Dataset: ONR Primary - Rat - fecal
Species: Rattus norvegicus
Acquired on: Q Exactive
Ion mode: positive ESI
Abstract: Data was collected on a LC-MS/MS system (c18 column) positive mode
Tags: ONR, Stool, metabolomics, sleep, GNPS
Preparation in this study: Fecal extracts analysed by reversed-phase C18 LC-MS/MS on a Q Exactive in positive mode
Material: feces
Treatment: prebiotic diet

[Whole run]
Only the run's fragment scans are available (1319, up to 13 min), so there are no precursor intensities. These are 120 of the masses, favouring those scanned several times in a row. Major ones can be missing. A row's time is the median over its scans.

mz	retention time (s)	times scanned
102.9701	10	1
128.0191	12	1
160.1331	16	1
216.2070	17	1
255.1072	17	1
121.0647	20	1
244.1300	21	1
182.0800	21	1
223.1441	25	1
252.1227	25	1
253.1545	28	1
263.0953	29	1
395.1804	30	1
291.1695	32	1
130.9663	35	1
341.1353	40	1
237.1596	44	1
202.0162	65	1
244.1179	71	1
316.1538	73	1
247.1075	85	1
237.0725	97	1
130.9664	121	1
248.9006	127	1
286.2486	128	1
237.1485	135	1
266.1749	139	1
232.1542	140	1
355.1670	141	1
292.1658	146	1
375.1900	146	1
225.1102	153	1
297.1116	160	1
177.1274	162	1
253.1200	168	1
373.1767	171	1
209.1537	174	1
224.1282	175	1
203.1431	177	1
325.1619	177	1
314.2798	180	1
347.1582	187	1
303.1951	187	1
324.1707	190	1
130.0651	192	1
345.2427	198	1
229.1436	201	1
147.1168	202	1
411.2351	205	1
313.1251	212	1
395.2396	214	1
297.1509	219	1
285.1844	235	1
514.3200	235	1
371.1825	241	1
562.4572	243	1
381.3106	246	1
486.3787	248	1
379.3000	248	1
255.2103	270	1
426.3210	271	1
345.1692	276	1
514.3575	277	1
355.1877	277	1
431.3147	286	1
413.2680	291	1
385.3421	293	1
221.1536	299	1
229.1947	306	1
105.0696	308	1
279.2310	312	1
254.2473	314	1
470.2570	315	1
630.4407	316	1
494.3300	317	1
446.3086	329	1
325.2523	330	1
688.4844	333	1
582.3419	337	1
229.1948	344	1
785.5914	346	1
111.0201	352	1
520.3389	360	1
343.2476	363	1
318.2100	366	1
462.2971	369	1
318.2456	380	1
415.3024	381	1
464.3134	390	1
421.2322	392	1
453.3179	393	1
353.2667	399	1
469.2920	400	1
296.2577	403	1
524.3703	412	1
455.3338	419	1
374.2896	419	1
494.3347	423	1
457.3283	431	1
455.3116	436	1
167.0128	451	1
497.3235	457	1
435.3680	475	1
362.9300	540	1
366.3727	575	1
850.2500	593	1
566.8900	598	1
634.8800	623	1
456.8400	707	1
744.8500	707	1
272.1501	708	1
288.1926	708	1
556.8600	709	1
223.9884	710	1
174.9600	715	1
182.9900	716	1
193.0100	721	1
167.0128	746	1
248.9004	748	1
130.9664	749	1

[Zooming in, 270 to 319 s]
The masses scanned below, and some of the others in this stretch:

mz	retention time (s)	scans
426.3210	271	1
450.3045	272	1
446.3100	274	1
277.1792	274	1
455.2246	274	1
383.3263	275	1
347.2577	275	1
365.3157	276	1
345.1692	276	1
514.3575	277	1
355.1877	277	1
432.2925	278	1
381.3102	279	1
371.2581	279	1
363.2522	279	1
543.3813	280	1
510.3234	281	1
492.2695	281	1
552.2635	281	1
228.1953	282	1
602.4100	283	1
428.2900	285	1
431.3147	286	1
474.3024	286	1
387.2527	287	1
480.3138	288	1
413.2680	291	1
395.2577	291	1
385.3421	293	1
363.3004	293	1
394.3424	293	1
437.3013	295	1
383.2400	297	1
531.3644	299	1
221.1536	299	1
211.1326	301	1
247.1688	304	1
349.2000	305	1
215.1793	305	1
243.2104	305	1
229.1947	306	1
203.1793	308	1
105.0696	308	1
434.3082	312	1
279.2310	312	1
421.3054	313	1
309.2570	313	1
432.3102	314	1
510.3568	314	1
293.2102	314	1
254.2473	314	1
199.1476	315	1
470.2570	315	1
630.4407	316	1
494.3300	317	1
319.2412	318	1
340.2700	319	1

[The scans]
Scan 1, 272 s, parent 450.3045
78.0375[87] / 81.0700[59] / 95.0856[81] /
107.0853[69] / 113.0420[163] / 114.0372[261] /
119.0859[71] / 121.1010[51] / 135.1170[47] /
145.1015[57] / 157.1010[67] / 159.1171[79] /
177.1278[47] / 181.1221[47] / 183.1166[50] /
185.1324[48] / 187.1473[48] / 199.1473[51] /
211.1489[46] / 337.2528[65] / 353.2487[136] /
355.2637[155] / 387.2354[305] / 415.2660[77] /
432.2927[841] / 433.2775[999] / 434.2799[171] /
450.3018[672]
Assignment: Ion formula probably C26H44NO3S+. Confidence 0.70.
Peaks:
78.0375 = C2H8NS+
81.0700 = C6H9+
95.0856 = C7H11+
107.0853 = C8H11+
113.0420 = C6H9S+
114.0372 = C5H8NS+
119.0859 = C9H11+
121.1010 = C9H13+
135.1170 = C10H15+
145.1015 = C11H13+
157.1010 = C12H13+
159.1171 = C12H15+
177.1278 = C12H17O+
181.1221 = C11H17O2+
183.1166 = C14H15+
185.1324 = C14H17+
187.1473 = C14H19+
199.1473 = C15H19+
211.1489 = C16H19+
337.2528 = C24H33O+
353.2487 = C24H33O2+
355.2637 = C24H35O2+
387.2354 = C24H35O2S+
415.2660 = C26H39O2S+ (loss of H2O + NH3)
432.2927 = C26H42NO2S+ (loss of H2O)
433.2775 = C26H41O3S+ (loss of NH3)
450.3018 = C26H44NO3S+ (precursor)

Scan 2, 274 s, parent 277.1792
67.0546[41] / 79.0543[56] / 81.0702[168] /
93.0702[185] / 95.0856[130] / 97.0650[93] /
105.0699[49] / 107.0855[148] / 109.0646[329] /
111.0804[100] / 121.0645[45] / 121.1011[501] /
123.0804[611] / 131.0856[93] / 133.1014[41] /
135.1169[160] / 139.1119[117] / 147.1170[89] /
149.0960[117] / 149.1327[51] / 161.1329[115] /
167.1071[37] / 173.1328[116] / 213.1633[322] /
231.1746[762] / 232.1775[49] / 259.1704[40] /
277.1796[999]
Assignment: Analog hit: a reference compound | C=C1CCC2C(C)(C(=O)O)CCCC2(C)C1CCC(=CCO)CO | [M+H-H2O]+ | delta -42.0470 | -C3H6. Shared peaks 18, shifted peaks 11. That gives C17H25O3+. Treat the relationship as a lead only.
Peaks:
67.0546 = C5H7+
79.0543 = C6H7+
81.0702 = C6H9+
93.0702 = C7H9+
95.0856 = C7H11+
97.0650 = C6H9O+
105.0699 = C8H9+
107.0855 = C8H11+
109.0646 = C7H9O+
121.0645 = C8H9O+
121.1011 = C9H13+
123.0804 = C8H11O+
131.0856 = C10H11+
133.1014 = C10H13+
135.1169 = C10H15+
147.1170 = C11H15+
149.0960 = C10H13O+
149.1327 = C11H17+
161.1329 = C12H17+
173.1328 = C13H17+
213.1633 = C16H21+ (loss of CH2O2 + H2O)
231.1746 = C16H23O+ (loss of CH2O2)
259.1704 = C17H23O2+ (loss of H2O)
277.1796 = C17H25O3+ (precursor)

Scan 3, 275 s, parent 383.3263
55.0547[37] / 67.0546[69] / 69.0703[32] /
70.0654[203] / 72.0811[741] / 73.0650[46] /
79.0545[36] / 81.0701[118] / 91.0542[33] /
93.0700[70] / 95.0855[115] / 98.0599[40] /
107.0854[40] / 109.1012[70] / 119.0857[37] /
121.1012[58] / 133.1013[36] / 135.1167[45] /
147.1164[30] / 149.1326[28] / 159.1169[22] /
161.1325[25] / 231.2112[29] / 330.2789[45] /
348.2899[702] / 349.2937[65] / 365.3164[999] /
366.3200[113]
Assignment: C22H43N2O3+; most likely C22H42N2O3 as [M+H]+. No structure assigned. Confidence 0.98.
Peaks:
67.0546 = C5H7+
70.0654 = C4H8N+
72.0811 = C4H10N+
73.0650 = C4H9O+
81.0701 = C6H9+
93.0700 = C7H9+
95.0855 = C7H11+
98.0599 = C5H8NO+
109.1012 = C8H13+
121.1012 = C9H13+
135.1167 = C10H15+
330.2789 = C22H36NO+ (loss of 2 H2O + NH3)
348.2899 = C22H38NO2+ (loss of H2O + NH3)
365.3164 = C22H41N2O2+ (loss of H2O)

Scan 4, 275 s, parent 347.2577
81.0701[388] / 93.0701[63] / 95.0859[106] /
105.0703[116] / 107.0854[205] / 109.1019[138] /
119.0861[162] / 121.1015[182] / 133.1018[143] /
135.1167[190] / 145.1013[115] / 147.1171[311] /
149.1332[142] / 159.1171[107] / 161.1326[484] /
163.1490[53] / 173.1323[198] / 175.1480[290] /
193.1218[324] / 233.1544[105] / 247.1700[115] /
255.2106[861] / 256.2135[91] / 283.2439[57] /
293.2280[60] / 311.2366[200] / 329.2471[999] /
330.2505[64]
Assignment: The ion is C22H35O3+. Confidence 1.00.
Peaks:
81.0701 = C6H9+
93.0701 = C7H9+
95.0859 = C7H11+
105.0703 = C8H9+
107.0854 = C8H11+
109.1019 = C8H13+
119.0861 = C9H11+
121.1015 = C9H13+
133.1018 = C10H13+
135.1167 = C10H15+
145.1013 = C11H13+
147.1171 = C11H15+
149.1332 = C11H17+
159.1171 = C12H15+
161.1326 = C12H17+
163.1490 = C12H19+
173.1323 = C13H17+
175.1480 = C13H19+
193.1218 = C12H17O2+
233.1544 = C15H21O2+
247.1700 = C16H23O2+
255.2106 = C19H27+ (loss of C3H8O3)
311.2366 = C22H31O+ (loss of 2 H2O)
329.2471 = C22H33O2+ (loss of H2O)
Possible structures (probability):
CC1C(=O)OC2CC3C4CCC5CC(O)CCC5(C)C4CCC3(C)C21 as [M+H]+ (0.13)
Dinordeoxycholic acid, CC(C(=O)O)C1CCC2C3CCC4CC(O)CCC4(C)C3CC(O)C12C as [M+H-H2O]+ (0.06)
Bis-nor-chenodeoxycholic-acid, CC(C(=O)O)C1CCC2C3C(O)CC4CC(O)CCC4(C)C3CCC12C as [M+H-H2O]+ (0.04)
other (0.77)

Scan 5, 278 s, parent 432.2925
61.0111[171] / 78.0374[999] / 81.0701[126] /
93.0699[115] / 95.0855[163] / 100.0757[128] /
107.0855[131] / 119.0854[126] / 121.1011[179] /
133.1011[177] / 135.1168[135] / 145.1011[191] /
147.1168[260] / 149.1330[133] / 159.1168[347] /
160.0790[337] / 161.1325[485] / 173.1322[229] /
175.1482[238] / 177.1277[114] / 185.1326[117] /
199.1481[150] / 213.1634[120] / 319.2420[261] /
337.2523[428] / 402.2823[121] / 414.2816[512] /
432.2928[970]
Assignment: Ion formula probably C26H42NO2S+. Confidence 0.84.
Peaks:
61.0111 = C2H5S+
78.0374 = C2H8NS+
81.0701 = C6H9+
93.0699 = C7H9+
95.0855 = C7H11+
100.0757 = C5H10NO+
107.0855 = C8H11+
119.0854 = C9H11+
121.1011 = C9H13+
133.1011 = C10H13+
135.1168 = C10H15+
145.1011 = C11H13+
147.1168 = C11H15+
149.1330 = C11H17+
159.1168 = C12H15+
160.0790 = C7H14NOS+
161.1325 = C12H17+
173.1322 = C13H17+
175.1482 = C13H19+
177.1277 = C12H17O+
185.1326 = C14H17+
199.1481 = C15H19+
213.1634 = C16H21+
319.2420 = C24H31+
337.2523 = C24H33O+
402.2823 = C25H40NOS+ (loss of CH2O)
414.2816 = C26H40NOS+ (loss of H2O)
432.2928 = C26H42NO2S+ (precursor)

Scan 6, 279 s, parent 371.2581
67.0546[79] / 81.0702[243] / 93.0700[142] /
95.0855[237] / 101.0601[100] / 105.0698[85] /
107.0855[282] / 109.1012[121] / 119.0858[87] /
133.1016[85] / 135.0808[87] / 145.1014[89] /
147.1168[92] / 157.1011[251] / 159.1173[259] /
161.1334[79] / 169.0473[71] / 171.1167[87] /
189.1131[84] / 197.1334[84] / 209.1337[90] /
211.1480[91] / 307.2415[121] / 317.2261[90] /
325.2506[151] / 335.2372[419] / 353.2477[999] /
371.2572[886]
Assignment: Level 3: related to the [M+H-H2O]+ ion of Deoxycholic acid, CC(CCC(=O)O)C1CCC2C3CCC4CC(O)CCC4(C)C3CC(O)C12C, with -H4 (-4.0313 Da). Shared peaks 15, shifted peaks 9. Ion formula C24H35O3+. The link is tentative.
Peaks:
67.0546 = C5H7+
81.0702 = C6H9+
93.0700 = C7H9+
95.0855 = C7H11+
105.0698 = C8H9+
107.0855 = C8H11+
109.1012 = C8H13+
119.0858 = C9H11+
133.1016 = C10H13+
145.1014 = C11H13+
147.1168 = C11H15+
157.1011 = C12H13+
159.1173 = C12H15+
161.1334 = C12H17+
171.1167 = C13H15+
197.1334 = C15H17+
211.1480 = C16H19+
307.2415 = C23H31+ (loss of CH2O2 + H2O)
317.2261 = C24H29+ (loss of 3 H2O)
335.2372 = C24H31O+ (loss of 2 H2O)
353.2477 = C24H33O2+ (loss of H2O)
371.2572 = C24H35O3+ (precursor)

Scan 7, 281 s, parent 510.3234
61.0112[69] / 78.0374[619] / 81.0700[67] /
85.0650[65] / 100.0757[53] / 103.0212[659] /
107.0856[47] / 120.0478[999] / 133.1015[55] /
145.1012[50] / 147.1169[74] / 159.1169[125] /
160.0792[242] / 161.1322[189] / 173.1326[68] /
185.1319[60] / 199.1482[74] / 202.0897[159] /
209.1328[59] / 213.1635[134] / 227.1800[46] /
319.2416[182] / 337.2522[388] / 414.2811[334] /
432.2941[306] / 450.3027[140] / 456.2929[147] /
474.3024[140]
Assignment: C28H48NO5S+; most likely C28H47NO5S as [M+H]+. No structure assigned. Confidence 0.96. Class: Steroids and steroid derivatives.
Peaks:
61.0112 = C2H5S+
78.0374 = C2H8NS+
81.0700 = C6H9+
85.0650 = C5H9O+
100.0757 = C5H10NO+
103.0212 = C4H7OS+
107.0856 = C8H11+
120.0478 = C4H10NOS+
133.1015 = C10H13+
145.1012 = C11H13+
147.1169 = C11H15+
159.1169 = C12H15+
160.0792 = C7H14NOS+
161.1322 = C12H17+
173.1326 = C13H17+
185.1319 = C14H17+
199.1482 = C15H19+
202.0897 = C9H16NO2S+
209.1328 = C16H17+
213.1635 = C16H21+
227.1800 = C17H23+
414.2811 = C26H40NOS+
432.2941 = C26H42NO2S+ (loss of C2H6O3)
450.3027 = C26H44NO3S+ (loss of C2H4O2)
456.2929 = C28H42NO2S+ (loss of 3 H2O)
474.3024 = C28H44NO3S+ (loss of 2 H2O)
Possible structures for C28H47NO5S [M+H]+ (probability):
CC(=O)SCCNC(=O)CCC(C)C1CCC2C3C(O)C(O)C4CC(O)CCC4(C)C3CCC12C (in silico) (0.15)
CC(=O)NCCSC(=O)CCC(C)C1CCC2C3C(O)C(O)C4CC(O)CCC4(C)C3CCC12C (in silico) (0.05)
other (0.80)

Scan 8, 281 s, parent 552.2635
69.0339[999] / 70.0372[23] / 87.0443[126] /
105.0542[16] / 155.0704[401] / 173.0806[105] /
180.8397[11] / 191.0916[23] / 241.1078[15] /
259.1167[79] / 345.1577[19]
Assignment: [M+NH4]+ of C24H38O13, probably CC(O)CC(=O)OC(C)CC(=O)OC(C)CC(=O)OC(C)CC(=O)OC(C)CC(=O)OC(C)CC(=O)O. Confidence 0.79.
Peaks:
69.0339 = C4H5O+
87.0443 = C4H7O2+
155.0704 = C8H11O3+
173.0806 = C8H13O4+
259.1167 = C12H19O6+
Possible structures for C24H38O13 [M+NH4]+ (probability):
CC(O)CC(=O)OC(C)CC(=O)OC(C)CC(=O)OC(C)CC(=O)OC(C)CC(=O)OC(C)CC(=O)O (0.79)
other (0.21)

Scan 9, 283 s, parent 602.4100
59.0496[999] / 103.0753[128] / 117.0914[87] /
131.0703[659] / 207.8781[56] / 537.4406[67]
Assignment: Low-mass fragments fit 131.0703 C6H11O3+, 117.0914 C6H13O2+, 103.0753 C5H11O2+, 59.0496 C3H7O+.

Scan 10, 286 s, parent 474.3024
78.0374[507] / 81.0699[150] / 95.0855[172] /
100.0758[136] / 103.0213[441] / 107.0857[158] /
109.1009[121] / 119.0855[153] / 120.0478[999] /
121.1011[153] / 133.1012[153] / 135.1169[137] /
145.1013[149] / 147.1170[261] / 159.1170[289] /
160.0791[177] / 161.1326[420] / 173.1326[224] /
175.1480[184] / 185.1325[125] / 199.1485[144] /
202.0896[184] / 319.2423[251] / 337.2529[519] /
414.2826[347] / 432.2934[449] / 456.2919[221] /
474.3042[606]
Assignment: Ion formula probably C28H44NO3S+. Confidence 0.50.
Peaks:
78.0374 = C2H8NS+
81.0699 = C6H9+
95.0855 = C7H11+
100.0758 = C5H10NO+
103.0213 = C4H7OS+
107.0857 = C8H11+
109.1009 = C8H13+
119.0855 = C9H11+
120.0478 = C4H10NOS+
121.1011 = C9H13+
133.1012 = C10H13+
135.1169 = C10H15+
145.1013 = C11H13+
147.1170 = C11H15+
159.1170 = C12H15+
160.0791 = C7H14NOS+
161.1326 = C12H17+
173.1326 = C13H17+
175.1480 = C13H19+
185.1325 = C14H17+
199.1485 = C15H19+
202.0896 = C9H16NO2S+
319.2423 = C24H31+
337.2529 = C24H33O+
414.2826 = C26H40NOS+ (loss of C2H4O2)
432.2934 = C26H42NO2S+ (loss of C2H2O)
456.2919 = C28H42NO2S+ (loss of H2O)
474.3042 = C28H44NO3S+ (precursor)

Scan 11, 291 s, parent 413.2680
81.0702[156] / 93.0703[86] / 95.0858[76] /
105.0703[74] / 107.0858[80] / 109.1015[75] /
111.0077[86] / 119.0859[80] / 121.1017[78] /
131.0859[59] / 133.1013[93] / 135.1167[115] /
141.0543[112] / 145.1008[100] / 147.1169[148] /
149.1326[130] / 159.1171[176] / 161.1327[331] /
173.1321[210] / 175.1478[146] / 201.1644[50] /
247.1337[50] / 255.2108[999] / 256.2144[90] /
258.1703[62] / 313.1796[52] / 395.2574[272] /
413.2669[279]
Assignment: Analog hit: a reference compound | CC(C=CC(=O)O)C1CCC2C3C(O)CC4CC(O)CCC4(C)C3CCC12C | [M+H-2H2O]+ | delta +58.0055 | +C2H2O2. 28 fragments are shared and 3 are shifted. That gives C26H37O4+. The scaffold is a hypothesis.
Peaks:
95.0858 = C7H11+
105.0703 = C8H9+
107.0858 = C8H11+
109.1015 = C8H13+
119.0859 = C9H11+
121.1017 = C9H13+
131.0859 = C10H11+
133.1013 = C10H13+
135.1167 = C10H15+
145.1008 = C11H13+
147.1169 = C11H15+
149.1326 = C11H17+
159.1171 = C12H15+
161.1327 = C12H17+
173.1321 = C13H17+
175.1478 = C13H19+
201.1644 = C15H21+
255.2108 = C19H27+
395.2574 = C26H35O3+ (loss of H2O)
413.2669 = C26H37O4+ (precursor)

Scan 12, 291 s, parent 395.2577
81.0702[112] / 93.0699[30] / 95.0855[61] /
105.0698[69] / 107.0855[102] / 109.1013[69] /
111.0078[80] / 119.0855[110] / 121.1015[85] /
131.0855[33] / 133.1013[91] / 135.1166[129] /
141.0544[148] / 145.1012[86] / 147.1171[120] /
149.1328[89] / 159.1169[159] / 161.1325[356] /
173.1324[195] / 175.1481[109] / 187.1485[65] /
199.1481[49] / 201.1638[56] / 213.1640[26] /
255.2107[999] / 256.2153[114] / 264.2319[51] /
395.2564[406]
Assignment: The ion is C26H35O3+. Another ion of the same compound would help confirm this. Confidence 0.94.
Peaks:
81.0702 = C6H9+
95.0855 = C7H11+
105.0698 = C8H9+
107.0855 = C8H11+
109.1013 = C8H13+
111.0078 = C5H3O3+
119.0855 = C9H11+
121.1015 = C9H13+
133.1013 = C10H13+
135.1166 = C10H15+
141.0544 = C7H9O3+
145.1012 = C11H13+
147.1171 = C11H15+
149.1328 = C11H17+
159.1169 = C12H15+
161.1325 = C12H17+
173.1324 = C13H17+
175.1481 = C13H19+
187.1485 = C14H19+
199.1481 = C15H19+
201.1638 = C15H21+
255.2107 = C19H27+
395.2564 = C26H35O3+ (precursor)

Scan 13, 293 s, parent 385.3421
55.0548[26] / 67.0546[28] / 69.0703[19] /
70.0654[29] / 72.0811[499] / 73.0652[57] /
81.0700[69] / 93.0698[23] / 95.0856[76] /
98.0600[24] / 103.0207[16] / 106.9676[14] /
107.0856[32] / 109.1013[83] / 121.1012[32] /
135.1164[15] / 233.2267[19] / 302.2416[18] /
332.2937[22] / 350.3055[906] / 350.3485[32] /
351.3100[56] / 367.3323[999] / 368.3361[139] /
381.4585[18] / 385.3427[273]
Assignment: C22H45N2O3+; most likely C22H44N2O3 as [M+H]+. No structure assigned. Confidence 0.98.
Peaks:
72.0811 = C4H10N+
73.0652 = C4H9O+
81.0700 = C6H9+
95.0856 = C7H11+
109.1013 = C8H13+
350.3055 = C22H40NO2+ (loss of H2O + NH3)
367.3323 = C22H43N2O2+ (loss of H2O)
385.3427 = C22H45N2O3+ (precursor)

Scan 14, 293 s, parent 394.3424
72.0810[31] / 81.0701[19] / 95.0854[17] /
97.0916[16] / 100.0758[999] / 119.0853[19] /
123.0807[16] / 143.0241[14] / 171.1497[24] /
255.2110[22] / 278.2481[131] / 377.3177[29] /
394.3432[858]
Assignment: C23H44N3O2+; most likely C23H43N3O2 as [M+H]+. No structure assigned. Confidence 0.98.
Peaks:
100.0758 = C5H10NO+
278.2481 = C18H32NO+
394.3432 = C23H44N3O2+ (precursor)
Possible structures for C23H43N3O2 [M+H]+ (probability):
CCCCCC=CCC=CCCCC(=O)NCCCCNCCCNC(C)=O (in silico) (0.15)
other (0.85)

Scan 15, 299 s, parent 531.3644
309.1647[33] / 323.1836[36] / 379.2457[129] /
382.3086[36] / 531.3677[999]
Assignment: The ion is C30H52NaO6+. Confidence 0.95.
Peaks:
323.1836 = C16H28NaO5+
379.2457 = C20H36NaO5+
531.3677 = C30H52NaO6+ (precursor)

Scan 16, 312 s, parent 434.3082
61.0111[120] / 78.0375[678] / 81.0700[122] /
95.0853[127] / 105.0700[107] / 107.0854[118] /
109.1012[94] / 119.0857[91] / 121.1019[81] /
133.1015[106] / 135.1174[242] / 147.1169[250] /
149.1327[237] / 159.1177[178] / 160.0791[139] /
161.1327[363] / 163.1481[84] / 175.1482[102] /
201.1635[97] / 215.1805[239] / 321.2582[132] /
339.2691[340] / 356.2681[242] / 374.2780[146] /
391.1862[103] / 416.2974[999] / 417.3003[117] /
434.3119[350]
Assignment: Ion formula probably C26H44NO2S+. Confidence 0.77. Class: Steroids and steroid derivatives.
Peaks:
61.0111 = C2H5S+
78.0375 = C2H8NS+
81.0700 = C6H9+
95.0853 = C7H11+
105.0700 = C8H9+
107.0854 = C8H11+
109.1012 = C8H13+
119.0857 = C9H11+
121.1019 = C9H13+
133.1015 = C10H13+
135.1174 = C10H15+
147.1169 = C11H15+
149.1327 = C11H17+
159.1177 = C12H15+
160.0791 = C7H14NOS+
161.1327 = C12H17+
163.1481 = C12H19+
175.1482 = C13H19+
201.1635 = C15H21+
215.1805 = C16H23+
321.2582 = C24H33+
339.2691 = C24H35O+
416.2974 = C26H42NOS+ (loss of H2O)
434.3119 = C26H44NO2S+ (precursor)
Possible structures for C26H45NO3S [M+H-H2O]+ (probability):
CC(CCC(=O)NCCS)C1CCC2C3C(O)CC4CC(O)CCC4(C)C3CCC12C (in silico) (0.13)
other (0.87)

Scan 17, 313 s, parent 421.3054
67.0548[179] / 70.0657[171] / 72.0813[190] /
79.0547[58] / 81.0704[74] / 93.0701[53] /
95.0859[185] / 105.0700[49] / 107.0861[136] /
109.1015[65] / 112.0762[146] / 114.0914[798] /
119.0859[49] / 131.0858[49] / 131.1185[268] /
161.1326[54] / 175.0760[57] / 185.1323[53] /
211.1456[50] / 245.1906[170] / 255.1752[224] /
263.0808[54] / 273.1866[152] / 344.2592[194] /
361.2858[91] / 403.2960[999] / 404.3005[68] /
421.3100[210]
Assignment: C24H41N2O4+; most likely C24H40N2O4 as [M+H]+. No structure assigned. Confidence 0.79.
Peaks:
67.0548 = C5H7+
70.0657 = C4H8N+
72.0813 = C4H10N+
79.0547 = C6H7+
81.0704 = C6H9+
93.0701 = C7H9+
95.0859 = C7H11+
105.0700 = C8H9+
107.0861 = C8H11+
109.1015 = C8H13+
112.0762 = C6H10NO+
114.0914 = C6H12NO+
119.0859 = C9H11+
131.0858 = C10H11+
131.1185 = C6H15N2O+
161.1326 = C12H17+
175.0760 = C11H11O2+
185.1323 = C14H17+
245.1906 = C17H25O+
344.2592 = C22H34NO2+ (loss of C2H7NO2)
361.2858 = C22H37N2O2+ (loss of C2H4O2)
403.2960 = C24H39N2O3+ (loss of H2O)
421.3100 = C24H41N2O4+ (precursor)

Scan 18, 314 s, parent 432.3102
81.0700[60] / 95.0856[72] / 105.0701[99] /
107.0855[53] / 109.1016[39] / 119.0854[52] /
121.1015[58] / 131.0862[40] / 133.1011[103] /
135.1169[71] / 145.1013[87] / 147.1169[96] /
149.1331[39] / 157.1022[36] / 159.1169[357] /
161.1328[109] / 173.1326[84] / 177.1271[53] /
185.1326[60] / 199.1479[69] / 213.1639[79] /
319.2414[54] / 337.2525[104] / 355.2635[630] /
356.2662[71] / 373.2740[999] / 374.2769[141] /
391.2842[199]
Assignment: The ion is C26H42NO4+. Another ion of the same compound would help confirm this. Confidence 0.90.
Peaks:
81.0700 = C6H9+
95.0856 = C7H11+
105.0701 = C8H9+
107.0855 = C8H11+
119.0854 = C9H11+
121.1015 = C9H13+
131.0862 = C10H11+
133.1011 = C10H13+
135.1169 = C10H15+
145.1013 = C11H13+
147.1169 = C11H15+
159.1169 = C12H15+
161.1328 = C12H17+
173.1326 = C13H17+
177.1271 = C12H17O+
185.1326 = C14H17+
199.1479 = C15H19+
213.1639 = C16H21+
319.2414 = C24H31+
337.2525 = C24H33O+
355.2635 = C24H35O2+ (loss of C2H7NO2)
373.2740 = C24H37O3+ (loss of C2H5NO)
391.2842 = C24H39O4+ (loss of C2H3N)

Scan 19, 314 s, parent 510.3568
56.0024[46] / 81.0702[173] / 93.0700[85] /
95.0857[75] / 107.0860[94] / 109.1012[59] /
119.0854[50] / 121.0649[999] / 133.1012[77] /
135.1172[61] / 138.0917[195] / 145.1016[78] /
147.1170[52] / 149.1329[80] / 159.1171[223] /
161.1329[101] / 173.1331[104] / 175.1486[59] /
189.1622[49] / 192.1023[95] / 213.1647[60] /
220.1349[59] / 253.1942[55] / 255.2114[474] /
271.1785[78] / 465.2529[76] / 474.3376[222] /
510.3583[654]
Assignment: C32H48NO4+; most likely C32H47NO4 as [M+H]+. No structure assigned. Confidence 0.79.
Peaks:
81.0702 = C6H9+
93.0700 = C7H9+
95.0857 = C7H11+
107.0860 = C8H11+
109.1012 = C8H13+
119.0854 = C9H11+
121.0649 = C8H9O+
133.1012 = C10H13+
135.1172 = C10H15+
138.0917 = C8H12NO+
145.1016 = C11H13+
147.1170 = C11H15+
149.1329 = C11H17+
159.1171 = C12H15+
161.1329 = C12H17+
173.1331 = C13H17+
175.1486 = C13H19+
192.1023 = C11H14NO2+
213.1647 = C16H21+
253.1942 = C19H25+
255.2114 = C19H27+
474.3376 = C32H44NO2+ (loss of 2 H2O)
510.3583 = C32H48NO4+ (precursor)
Possible structures for C32H47NO4 [M+H]+ (probability):
CC(=CCC(=O)NCCc1ccc(O)cc1)C1CCC2C3C(O)CC4CC(O)CCC4(C)C3CCC12C (in silico) (0.18)
other (0.82)

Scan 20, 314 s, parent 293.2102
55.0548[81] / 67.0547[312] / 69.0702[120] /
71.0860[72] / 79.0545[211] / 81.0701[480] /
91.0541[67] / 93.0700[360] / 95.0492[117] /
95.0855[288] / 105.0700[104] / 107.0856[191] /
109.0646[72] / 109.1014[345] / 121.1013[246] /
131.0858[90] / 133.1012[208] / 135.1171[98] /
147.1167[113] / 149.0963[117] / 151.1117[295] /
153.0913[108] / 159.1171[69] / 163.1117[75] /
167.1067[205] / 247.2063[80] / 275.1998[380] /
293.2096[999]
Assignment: The ion is C18H29O3+. Confidence 1.00.
Peaks:
55.0548 = C4H7+
67.0547 = C5H7+
69.0702 = C5H9+
71.0860 = C5H11+
79.0545 = C6H7+
81.0701 = C6H9+
91.0541 = C7H7+
93.0700 = C7H9+
95.0492 = C6H7O+
95.0855 = C7H11+
105.0700 = C8H9+
107.0856 = C8H11+
109.0646 = C7H9O+
109.1014 = C8H13+
121.1013 = C9H13+
131.0858 = C10H11+
133.1012 = C10H13+
135.1171 = C10H15+
147.1167 = C11H15+
149.0963 = C10H13O+
151.1117 = C10H15O+
153.0913 = C9H13O2+
159.1171 = C12H15+
163.1117 = C11H15O+
167.1067 = C10H15O2+
247.2063 = C17H27O+ (loss of CH2O2)
275.1998 = C18H27O2+ (loss of H2O)
293.2096 = C18H29O3+ (precursor)

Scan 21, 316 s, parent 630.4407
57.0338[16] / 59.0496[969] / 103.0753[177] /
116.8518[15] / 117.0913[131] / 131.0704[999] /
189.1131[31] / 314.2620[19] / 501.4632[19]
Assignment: C30H64NO12+; most likely C30H60O12 as [M+NH4]+. No structure assigned. Confidence 0.96.
Peaks:
59.0496 = C3H7O+
103.0753 = C5H11O2+
117.0913 = C6H13O2+
131.0704 = C6H11O3+
Possible structures for C30H60O12 [M+NH4]+ (probability):
CC(O)COC(C)COC(C)COC(C)COC(C)COC(C)COC(C)COC(C)COC(C)COC(C)C(=O)O (in silico) (0.11)
CC(O)COC(C)COC(C)COC(C)COC(C)COC(C)COC(C)COC(C)COC(C)COCCC(=O)O (0.04)
other (0.85)

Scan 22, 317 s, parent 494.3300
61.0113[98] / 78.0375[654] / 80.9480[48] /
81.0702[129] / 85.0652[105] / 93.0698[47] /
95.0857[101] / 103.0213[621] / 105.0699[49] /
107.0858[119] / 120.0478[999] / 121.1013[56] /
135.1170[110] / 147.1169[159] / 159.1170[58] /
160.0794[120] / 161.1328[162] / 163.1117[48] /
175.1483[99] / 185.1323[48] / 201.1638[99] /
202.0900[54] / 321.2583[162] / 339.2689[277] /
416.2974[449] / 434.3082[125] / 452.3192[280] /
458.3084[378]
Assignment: C28H48NO4S+; most likely C28H47NO4S as [M+H]+. No structure assigned. Confidence 0.93.
Peaks:
61.0113 = C2H5S+
78.0375 = C2H8NS+
81.0702 = C6H9+
85.0652 = C5H9O+
93.0698 = C7H9+
95.0857 = C7H11+
103.0213 = C4H7OS+
105.0699 = C8H9+
107.0858 = C8H11+
120.0478 = C4H10NOS+
121.1013 = C9H13+
135.1170 = C10H15+
147.1169 = C11H15+
159.1170 = C12H15+
160.0794 = C7H14NOS+
161.1328 = C12H17+
163.1117 = C11H15O+
175.1483 = C13H19+
185.1323 = C14H17+
201.1638 = C15H21+
202.0900 = C9H16NO2S+
339.2689 = C24H35O+
416.2974 = C26H42NOS+ (loss of C2H6O3)
434.3082 = C26H44NO2S+ (loss of C2H4O2)
452.3192 = C26H46NO3S+ (loss of C2H2O)
458.3084 = C28H44NO2S+ (loss of 2 H2O)

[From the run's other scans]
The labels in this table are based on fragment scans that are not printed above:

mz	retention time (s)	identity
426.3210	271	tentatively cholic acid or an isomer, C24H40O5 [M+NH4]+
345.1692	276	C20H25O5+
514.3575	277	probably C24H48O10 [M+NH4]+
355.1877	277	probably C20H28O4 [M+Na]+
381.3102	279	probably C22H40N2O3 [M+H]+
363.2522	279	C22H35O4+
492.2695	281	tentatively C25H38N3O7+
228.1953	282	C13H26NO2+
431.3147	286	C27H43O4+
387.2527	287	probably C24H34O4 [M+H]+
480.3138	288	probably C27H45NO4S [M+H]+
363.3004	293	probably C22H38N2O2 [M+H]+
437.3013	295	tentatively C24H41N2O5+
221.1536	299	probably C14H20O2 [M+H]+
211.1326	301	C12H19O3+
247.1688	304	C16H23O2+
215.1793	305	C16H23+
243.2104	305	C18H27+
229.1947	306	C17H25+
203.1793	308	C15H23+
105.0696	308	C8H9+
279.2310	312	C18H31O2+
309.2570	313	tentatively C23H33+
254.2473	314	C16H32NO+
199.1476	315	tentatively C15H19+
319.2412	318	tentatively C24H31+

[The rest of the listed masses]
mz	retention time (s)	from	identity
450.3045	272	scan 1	tentatively C26H44NO3S+
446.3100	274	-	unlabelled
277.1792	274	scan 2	C17H25O3+
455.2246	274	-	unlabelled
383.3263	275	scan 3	probably C22H42N2O3 [M+H]+
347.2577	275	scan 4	C22H35O3+
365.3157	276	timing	probably [M+H-H2O]+ of the molecule that gives 383.3263 (C22H42N2O3)
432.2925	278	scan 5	tentatively C26H42NO2S+
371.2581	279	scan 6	C24H35O3+
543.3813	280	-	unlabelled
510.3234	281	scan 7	probably C28H47NO5S [M+H]+
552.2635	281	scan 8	likely CC(O)CC(=O)OC(C)CC(=O)OC(C)CC(=O)OC(C)CC(=O)OC(C)CC(=O)OC(C)CC(=O)O, C24H38O13 [M+NH4]+, usually a lab contaminant
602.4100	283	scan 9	unlabelled
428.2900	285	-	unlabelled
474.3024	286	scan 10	tentatively C28H44NO3S+
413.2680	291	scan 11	C26H37O4+
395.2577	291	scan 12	probably C26H35O3+
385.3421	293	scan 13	probably C22H44N2O3 [M+H]+
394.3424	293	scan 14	probably C23H43N3O2 [M+H]+
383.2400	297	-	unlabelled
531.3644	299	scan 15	C30H52NaO6+
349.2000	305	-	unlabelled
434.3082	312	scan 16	tentatively C26H44NO2S+
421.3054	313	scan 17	probably C24H40N2O4 [M+H]+
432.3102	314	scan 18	probably C26H42NO4+
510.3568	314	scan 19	probably C32H47NO4 [M+H]+
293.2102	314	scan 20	C18H29O3+
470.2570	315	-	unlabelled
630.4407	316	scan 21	probably C30H60O12 [M+NH4]+
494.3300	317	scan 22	probably C28H47NO4S [M+H]+
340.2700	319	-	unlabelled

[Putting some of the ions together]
- At 275 s, 2 masses probably come from one molecule, C22H42N2O3: 383.3263 [M+H]+ and 365.3157 [M+H-H2O]+.